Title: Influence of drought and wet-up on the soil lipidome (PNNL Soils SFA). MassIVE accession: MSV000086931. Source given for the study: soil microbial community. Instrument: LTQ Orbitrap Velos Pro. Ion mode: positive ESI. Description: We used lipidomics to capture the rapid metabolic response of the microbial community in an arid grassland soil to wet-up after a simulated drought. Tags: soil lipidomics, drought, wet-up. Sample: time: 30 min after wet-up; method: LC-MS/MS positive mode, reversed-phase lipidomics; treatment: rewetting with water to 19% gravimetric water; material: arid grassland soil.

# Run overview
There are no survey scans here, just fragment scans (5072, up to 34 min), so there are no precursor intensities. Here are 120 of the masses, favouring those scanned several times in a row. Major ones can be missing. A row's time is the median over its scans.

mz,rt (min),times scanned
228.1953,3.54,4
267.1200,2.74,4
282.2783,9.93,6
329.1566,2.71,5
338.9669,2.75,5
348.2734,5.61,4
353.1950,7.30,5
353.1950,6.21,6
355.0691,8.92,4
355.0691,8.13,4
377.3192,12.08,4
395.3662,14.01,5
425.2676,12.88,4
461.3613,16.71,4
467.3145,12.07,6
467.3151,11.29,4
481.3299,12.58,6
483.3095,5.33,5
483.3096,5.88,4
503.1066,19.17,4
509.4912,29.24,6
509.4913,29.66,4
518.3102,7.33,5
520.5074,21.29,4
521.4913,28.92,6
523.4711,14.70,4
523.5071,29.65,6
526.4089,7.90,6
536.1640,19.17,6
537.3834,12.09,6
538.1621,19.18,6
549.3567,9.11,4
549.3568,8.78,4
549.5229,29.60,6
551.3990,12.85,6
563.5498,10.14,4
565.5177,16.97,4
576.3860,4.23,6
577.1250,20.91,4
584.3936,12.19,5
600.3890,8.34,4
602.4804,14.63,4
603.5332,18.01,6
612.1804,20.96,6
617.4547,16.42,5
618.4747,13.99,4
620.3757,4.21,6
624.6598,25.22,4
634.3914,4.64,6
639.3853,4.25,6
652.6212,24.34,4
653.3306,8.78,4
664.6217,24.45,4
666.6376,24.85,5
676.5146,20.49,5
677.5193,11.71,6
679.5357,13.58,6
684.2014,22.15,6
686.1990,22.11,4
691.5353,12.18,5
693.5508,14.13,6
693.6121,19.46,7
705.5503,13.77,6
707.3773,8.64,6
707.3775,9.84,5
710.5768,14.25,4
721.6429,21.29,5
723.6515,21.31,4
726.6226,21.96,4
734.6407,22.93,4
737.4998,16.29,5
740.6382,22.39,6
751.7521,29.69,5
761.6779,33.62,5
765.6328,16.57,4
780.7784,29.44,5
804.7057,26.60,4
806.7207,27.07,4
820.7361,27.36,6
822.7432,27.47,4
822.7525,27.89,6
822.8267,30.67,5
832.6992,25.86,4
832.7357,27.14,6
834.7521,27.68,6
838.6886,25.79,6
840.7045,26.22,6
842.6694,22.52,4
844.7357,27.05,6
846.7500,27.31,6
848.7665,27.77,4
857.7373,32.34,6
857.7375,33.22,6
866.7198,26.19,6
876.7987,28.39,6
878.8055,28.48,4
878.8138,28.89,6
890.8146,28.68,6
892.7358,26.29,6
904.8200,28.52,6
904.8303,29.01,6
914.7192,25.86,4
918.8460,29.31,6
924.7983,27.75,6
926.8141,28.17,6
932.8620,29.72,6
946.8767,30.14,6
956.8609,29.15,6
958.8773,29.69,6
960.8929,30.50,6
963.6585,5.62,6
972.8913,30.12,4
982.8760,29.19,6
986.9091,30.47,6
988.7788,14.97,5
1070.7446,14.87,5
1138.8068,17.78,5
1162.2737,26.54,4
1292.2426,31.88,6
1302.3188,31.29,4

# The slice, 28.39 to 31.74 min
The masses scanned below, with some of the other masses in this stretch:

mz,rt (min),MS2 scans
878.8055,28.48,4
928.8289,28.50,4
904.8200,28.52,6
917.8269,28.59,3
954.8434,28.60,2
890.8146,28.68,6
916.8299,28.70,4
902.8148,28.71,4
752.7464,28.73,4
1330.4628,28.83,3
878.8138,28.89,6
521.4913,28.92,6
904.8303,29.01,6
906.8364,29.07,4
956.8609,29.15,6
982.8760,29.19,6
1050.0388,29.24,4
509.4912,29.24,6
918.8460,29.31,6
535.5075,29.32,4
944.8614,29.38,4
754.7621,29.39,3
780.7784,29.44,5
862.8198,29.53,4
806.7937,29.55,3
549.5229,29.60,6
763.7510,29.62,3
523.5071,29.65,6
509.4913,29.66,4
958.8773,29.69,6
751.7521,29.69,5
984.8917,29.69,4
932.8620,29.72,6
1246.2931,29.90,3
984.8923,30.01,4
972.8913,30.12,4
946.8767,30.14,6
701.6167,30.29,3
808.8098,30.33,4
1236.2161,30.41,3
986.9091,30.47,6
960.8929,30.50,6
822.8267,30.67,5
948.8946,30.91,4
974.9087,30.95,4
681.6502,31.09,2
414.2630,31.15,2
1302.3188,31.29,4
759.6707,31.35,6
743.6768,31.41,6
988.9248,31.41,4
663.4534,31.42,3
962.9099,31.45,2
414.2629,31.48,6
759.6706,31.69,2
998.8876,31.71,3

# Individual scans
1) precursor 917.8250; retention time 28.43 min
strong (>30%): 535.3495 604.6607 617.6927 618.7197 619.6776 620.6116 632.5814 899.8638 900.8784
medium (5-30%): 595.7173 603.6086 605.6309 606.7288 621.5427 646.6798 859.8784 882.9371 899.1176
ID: The ion is C57H109N2O6+. This ion alone may not settle the call.

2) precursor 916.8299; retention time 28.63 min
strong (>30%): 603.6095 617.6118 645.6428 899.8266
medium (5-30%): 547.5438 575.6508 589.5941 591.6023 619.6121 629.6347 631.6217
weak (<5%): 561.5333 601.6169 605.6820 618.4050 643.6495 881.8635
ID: Ion formula probably C58H110NO6+. Estimated probability 0.85.

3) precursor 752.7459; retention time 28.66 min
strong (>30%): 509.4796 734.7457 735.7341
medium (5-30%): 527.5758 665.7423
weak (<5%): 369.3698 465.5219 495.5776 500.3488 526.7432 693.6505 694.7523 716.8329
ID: Ion formula probably C48H98NO4+.

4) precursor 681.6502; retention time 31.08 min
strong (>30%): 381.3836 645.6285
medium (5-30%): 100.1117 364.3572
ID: Neutral losses: 2 H2O to 645.6285. Assigned product ions: 645.6285 C42H81N2O2+, 381.3836 C24H49N2O+. [M+H]+ of C42H84N2O4; a weak lead is CCCCCCC(O)CCCCCCCCCCC(=O)NCCCCCCNC(=O)CCCCCCCCCCC(O)CCCCCC or something close to it. Estimated probability 0.58.

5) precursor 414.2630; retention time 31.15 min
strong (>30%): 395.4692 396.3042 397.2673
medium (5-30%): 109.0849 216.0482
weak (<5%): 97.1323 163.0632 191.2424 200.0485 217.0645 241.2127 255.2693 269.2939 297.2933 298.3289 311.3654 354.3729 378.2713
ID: The ion is C25H36NO4+. A better scan would help confirm this. Some main peaks are unassigned, so the spectrum may be mixed.

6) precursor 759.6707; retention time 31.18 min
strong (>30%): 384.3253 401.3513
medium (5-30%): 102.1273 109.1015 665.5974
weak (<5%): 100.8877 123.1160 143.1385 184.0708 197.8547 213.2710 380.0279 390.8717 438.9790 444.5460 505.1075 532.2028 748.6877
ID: By mass alone: 109.1015 C8H13+, 102.1273 C6H16N+. Formula: undetermined. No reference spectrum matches.

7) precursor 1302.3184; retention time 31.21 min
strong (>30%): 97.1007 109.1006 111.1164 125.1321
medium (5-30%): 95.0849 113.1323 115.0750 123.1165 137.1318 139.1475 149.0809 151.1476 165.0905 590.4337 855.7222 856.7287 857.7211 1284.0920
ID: By mass alone: 125.1321 C9H17+, 111.1164 C8H15+, 109.1006 C8H13+, 97.1007 C7H13+, 95.0849 C7H11+. Formula: undetermined. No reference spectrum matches.

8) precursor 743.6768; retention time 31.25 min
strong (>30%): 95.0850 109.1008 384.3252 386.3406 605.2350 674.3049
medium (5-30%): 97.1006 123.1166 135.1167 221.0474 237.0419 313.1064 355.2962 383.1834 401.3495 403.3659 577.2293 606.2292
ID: Ion formula probably C49H88N2NaO+. A better scan would help confirm this. Estimated probability 0.86.

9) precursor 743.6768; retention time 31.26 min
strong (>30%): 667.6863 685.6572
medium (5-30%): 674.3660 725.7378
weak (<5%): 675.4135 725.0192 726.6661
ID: Ion formula probably C49H88N2NaO+. A better scan would help confirm this. Estimated probability 0.86.

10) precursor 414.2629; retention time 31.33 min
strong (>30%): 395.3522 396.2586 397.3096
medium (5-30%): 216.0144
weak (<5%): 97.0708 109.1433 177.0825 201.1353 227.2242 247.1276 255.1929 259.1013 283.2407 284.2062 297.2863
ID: The ion is C25H36NO4+. A better scan would help confirm this. Some main peaks are unassigned, so the spectrum may be mixed.

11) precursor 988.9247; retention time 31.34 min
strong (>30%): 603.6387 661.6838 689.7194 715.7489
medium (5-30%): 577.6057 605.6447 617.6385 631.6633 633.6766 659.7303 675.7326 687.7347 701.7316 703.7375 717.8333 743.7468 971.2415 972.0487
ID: Assigned ions: 687.7347 C48H95O+, 661.6838 C45H89O2+. Ion formula probably C63H122NO6+.

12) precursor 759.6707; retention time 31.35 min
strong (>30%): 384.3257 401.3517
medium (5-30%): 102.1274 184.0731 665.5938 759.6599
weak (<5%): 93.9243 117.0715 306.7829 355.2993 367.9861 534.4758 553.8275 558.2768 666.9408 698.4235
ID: By mass alone: 102.1274 C6H16N+. Candidate ion formulas, none certain: C44H92N2O5P+ 0.12. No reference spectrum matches.

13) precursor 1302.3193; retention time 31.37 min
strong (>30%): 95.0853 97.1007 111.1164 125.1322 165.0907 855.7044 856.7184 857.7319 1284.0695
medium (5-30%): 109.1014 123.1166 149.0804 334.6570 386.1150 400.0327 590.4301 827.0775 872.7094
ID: By mass alone: 125.1322 C9H17+, 111.1164 C8H15+, 109.1014 C8H13+, 97.1007 C7H13+, 95.0853 C7H11+. Formula: undetermined. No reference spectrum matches.

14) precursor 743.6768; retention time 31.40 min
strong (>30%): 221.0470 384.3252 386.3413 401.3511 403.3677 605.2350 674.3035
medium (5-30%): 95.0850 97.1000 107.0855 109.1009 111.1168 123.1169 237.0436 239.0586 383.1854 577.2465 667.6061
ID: By mass alone: 123.1169 C9H15+, 111.1168 C8H15+, 109.1009 C8H13+, 107.0855 C8H11+, 95.0850 C7H11+. Formula: undetermined. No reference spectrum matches.

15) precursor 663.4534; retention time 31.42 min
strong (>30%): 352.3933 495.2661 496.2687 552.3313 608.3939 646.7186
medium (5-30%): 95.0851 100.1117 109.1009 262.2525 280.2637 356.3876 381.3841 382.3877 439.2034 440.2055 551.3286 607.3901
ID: Neutral losses: C4H8 to 607.3901. The ion is C42H64O4P+.

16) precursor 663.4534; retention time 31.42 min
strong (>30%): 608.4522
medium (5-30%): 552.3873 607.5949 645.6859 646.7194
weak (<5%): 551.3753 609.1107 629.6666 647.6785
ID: The ion is C42H64O4P+. A better scan would help confirm this. Some main peaks are unassigned, so the spectrum may be mixed.

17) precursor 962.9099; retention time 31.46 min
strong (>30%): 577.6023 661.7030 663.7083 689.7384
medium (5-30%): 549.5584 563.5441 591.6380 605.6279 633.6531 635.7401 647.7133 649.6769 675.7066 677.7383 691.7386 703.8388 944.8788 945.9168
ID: Fragment formulas: 633.6531 C43H85O2+, 549.5584 C37H73O2+. Ion formula probably C61H120NO6+.

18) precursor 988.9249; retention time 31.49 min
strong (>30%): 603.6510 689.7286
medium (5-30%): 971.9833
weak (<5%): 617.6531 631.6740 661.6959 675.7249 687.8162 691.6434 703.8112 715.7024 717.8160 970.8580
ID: Ion formula probably C63H122NO6+.

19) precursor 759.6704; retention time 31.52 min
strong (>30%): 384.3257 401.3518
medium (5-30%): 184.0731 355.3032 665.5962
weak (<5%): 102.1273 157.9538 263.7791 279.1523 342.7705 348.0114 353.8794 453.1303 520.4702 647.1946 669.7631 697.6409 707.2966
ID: Candidate ion formulas, none certain: C44H92N2O5P+ 0.09. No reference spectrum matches.

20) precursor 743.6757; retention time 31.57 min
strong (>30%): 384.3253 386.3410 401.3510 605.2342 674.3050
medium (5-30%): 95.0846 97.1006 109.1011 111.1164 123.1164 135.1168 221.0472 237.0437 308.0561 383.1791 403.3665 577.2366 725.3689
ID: By mass alone: 135.1168 C10H15+, 111.1164 C8H15+, 109.1011 C8H13+, 97.1006 C7H13+, 95.0846 C7H11+. Formula: undetermined. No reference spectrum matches.

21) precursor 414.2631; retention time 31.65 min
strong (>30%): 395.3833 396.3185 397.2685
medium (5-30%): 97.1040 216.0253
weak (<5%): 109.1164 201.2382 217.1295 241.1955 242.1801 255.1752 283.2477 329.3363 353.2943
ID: Ion formula probably C25H36NO4+. A better scan would help confirm this. Some main peaks are unassigned, so the spectrum may be mixed.

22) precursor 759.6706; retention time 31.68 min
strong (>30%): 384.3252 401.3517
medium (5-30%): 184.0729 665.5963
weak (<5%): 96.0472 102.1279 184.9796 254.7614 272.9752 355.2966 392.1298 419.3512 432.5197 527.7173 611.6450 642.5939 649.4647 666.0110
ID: Candidate ion formulas, none certain: C44H92N2O5P+ 0.11. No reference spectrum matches.

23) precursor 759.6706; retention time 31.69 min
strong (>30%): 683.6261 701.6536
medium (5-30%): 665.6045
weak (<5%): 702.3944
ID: Candidate ion formulas, none certain: C44H92N2O5P+ 0.08. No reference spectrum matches.

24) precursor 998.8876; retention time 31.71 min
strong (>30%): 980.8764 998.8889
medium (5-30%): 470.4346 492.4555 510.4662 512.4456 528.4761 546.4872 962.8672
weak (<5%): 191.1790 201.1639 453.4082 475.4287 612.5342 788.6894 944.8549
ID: Neutral losses: H2O to 980.8764, 2 H2O to 962.8672. Formula: undetermined. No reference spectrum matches.

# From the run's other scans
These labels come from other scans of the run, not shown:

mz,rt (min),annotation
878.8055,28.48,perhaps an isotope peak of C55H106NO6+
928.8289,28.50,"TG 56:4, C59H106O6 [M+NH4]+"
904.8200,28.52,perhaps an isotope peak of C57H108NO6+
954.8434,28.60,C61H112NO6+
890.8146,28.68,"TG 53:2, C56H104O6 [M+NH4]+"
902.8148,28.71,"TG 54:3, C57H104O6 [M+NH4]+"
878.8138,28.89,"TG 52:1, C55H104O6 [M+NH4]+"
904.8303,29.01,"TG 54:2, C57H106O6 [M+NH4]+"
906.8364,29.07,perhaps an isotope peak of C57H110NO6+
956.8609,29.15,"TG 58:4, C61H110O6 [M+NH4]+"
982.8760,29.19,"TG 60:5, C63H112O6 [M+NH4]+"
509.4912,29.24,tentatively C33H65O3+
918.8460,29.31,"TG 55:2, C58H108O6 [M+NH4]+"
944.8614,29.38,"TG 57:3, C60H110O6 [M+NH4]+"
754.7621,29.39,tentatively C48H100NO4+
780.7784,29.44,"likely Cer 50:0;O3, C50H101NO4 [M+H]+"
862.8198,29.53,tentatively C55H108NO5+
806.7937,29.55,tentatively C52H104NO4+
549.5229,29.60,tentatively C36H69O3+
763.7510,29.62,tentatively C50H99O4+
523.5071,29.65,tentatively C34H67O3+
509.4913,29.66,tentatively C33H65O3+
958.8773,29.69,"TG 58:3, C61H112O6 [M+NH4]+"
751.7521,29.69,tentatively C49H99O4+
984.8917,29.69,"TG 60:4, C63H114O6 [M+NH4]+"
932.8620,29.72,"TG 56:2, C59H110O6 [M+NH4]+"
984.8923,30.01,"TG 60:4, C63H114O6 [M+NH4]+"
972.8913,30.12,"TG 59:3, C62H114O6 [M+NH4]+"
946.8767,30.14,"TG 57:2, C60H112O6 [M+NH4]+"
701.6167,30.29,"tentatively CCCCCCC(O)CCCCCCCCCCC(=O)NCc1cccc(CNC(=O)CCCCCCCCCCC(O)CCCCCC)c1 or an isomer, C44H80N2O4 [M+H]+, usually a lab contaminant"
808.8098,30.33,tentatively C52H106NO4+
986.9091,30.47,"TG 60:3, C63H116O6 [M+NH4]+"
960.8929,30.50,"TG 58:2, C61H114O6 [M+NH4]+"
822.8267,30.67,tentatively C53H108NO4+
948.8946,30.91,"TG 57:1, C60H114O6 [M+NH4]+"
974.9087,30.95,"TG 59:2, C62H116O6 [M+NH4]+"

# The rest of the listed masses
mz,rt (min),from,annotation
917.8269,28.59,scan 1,probably C57H109N2O6+
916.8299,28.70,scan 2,tentatively C58H110NO6+
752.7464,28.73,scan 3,tentatively C48H98NO4+
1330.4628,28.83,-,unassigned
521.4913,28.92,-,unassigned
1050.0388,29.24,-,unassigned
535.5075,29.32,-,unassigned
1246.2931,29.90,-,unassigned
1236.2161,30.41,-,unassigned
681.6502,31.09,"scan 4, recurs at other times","tentatively CCCCCCC(O)CCCCCCCCCCC(=O)NCCCCCCNC(=O)CCCCCCCCCCC(O)CCCCCC or an isomer, C42H84N2O4 [M+H]+, usually a lab contaminant (perhaps background, or a peak's tail)"
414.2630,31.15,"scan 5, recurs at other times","probably C25H36NO4+ (the spectrum may be mixed) (perhaps background, or a peak's tail)"
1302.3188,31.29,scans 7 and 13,unassigned
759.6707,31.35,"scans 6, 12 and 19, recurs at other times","unassigned (perhaps background, or a peak's tail)"
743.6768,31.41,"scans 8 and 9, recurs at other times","tentatively C49H88N2NaO+ (perhaps background, or a peak's tail)"
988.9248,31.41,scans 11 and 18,tentatively C63H122NO6+
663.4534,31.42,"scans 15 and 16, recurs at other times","probably C42H64O4P+ (perhaps background, or a peak's tail)"
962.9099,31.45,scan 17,tentatively C61H120NO6+
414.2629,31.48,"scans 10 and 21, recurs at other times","probably C25H36NO4+ (the spectrum may be mixed) (perhaps background, or a peak's tail)"
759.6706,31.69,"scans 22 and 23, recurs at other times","unassigned (perhaps background, or a peak's tail)"
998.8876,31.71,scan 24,unassigned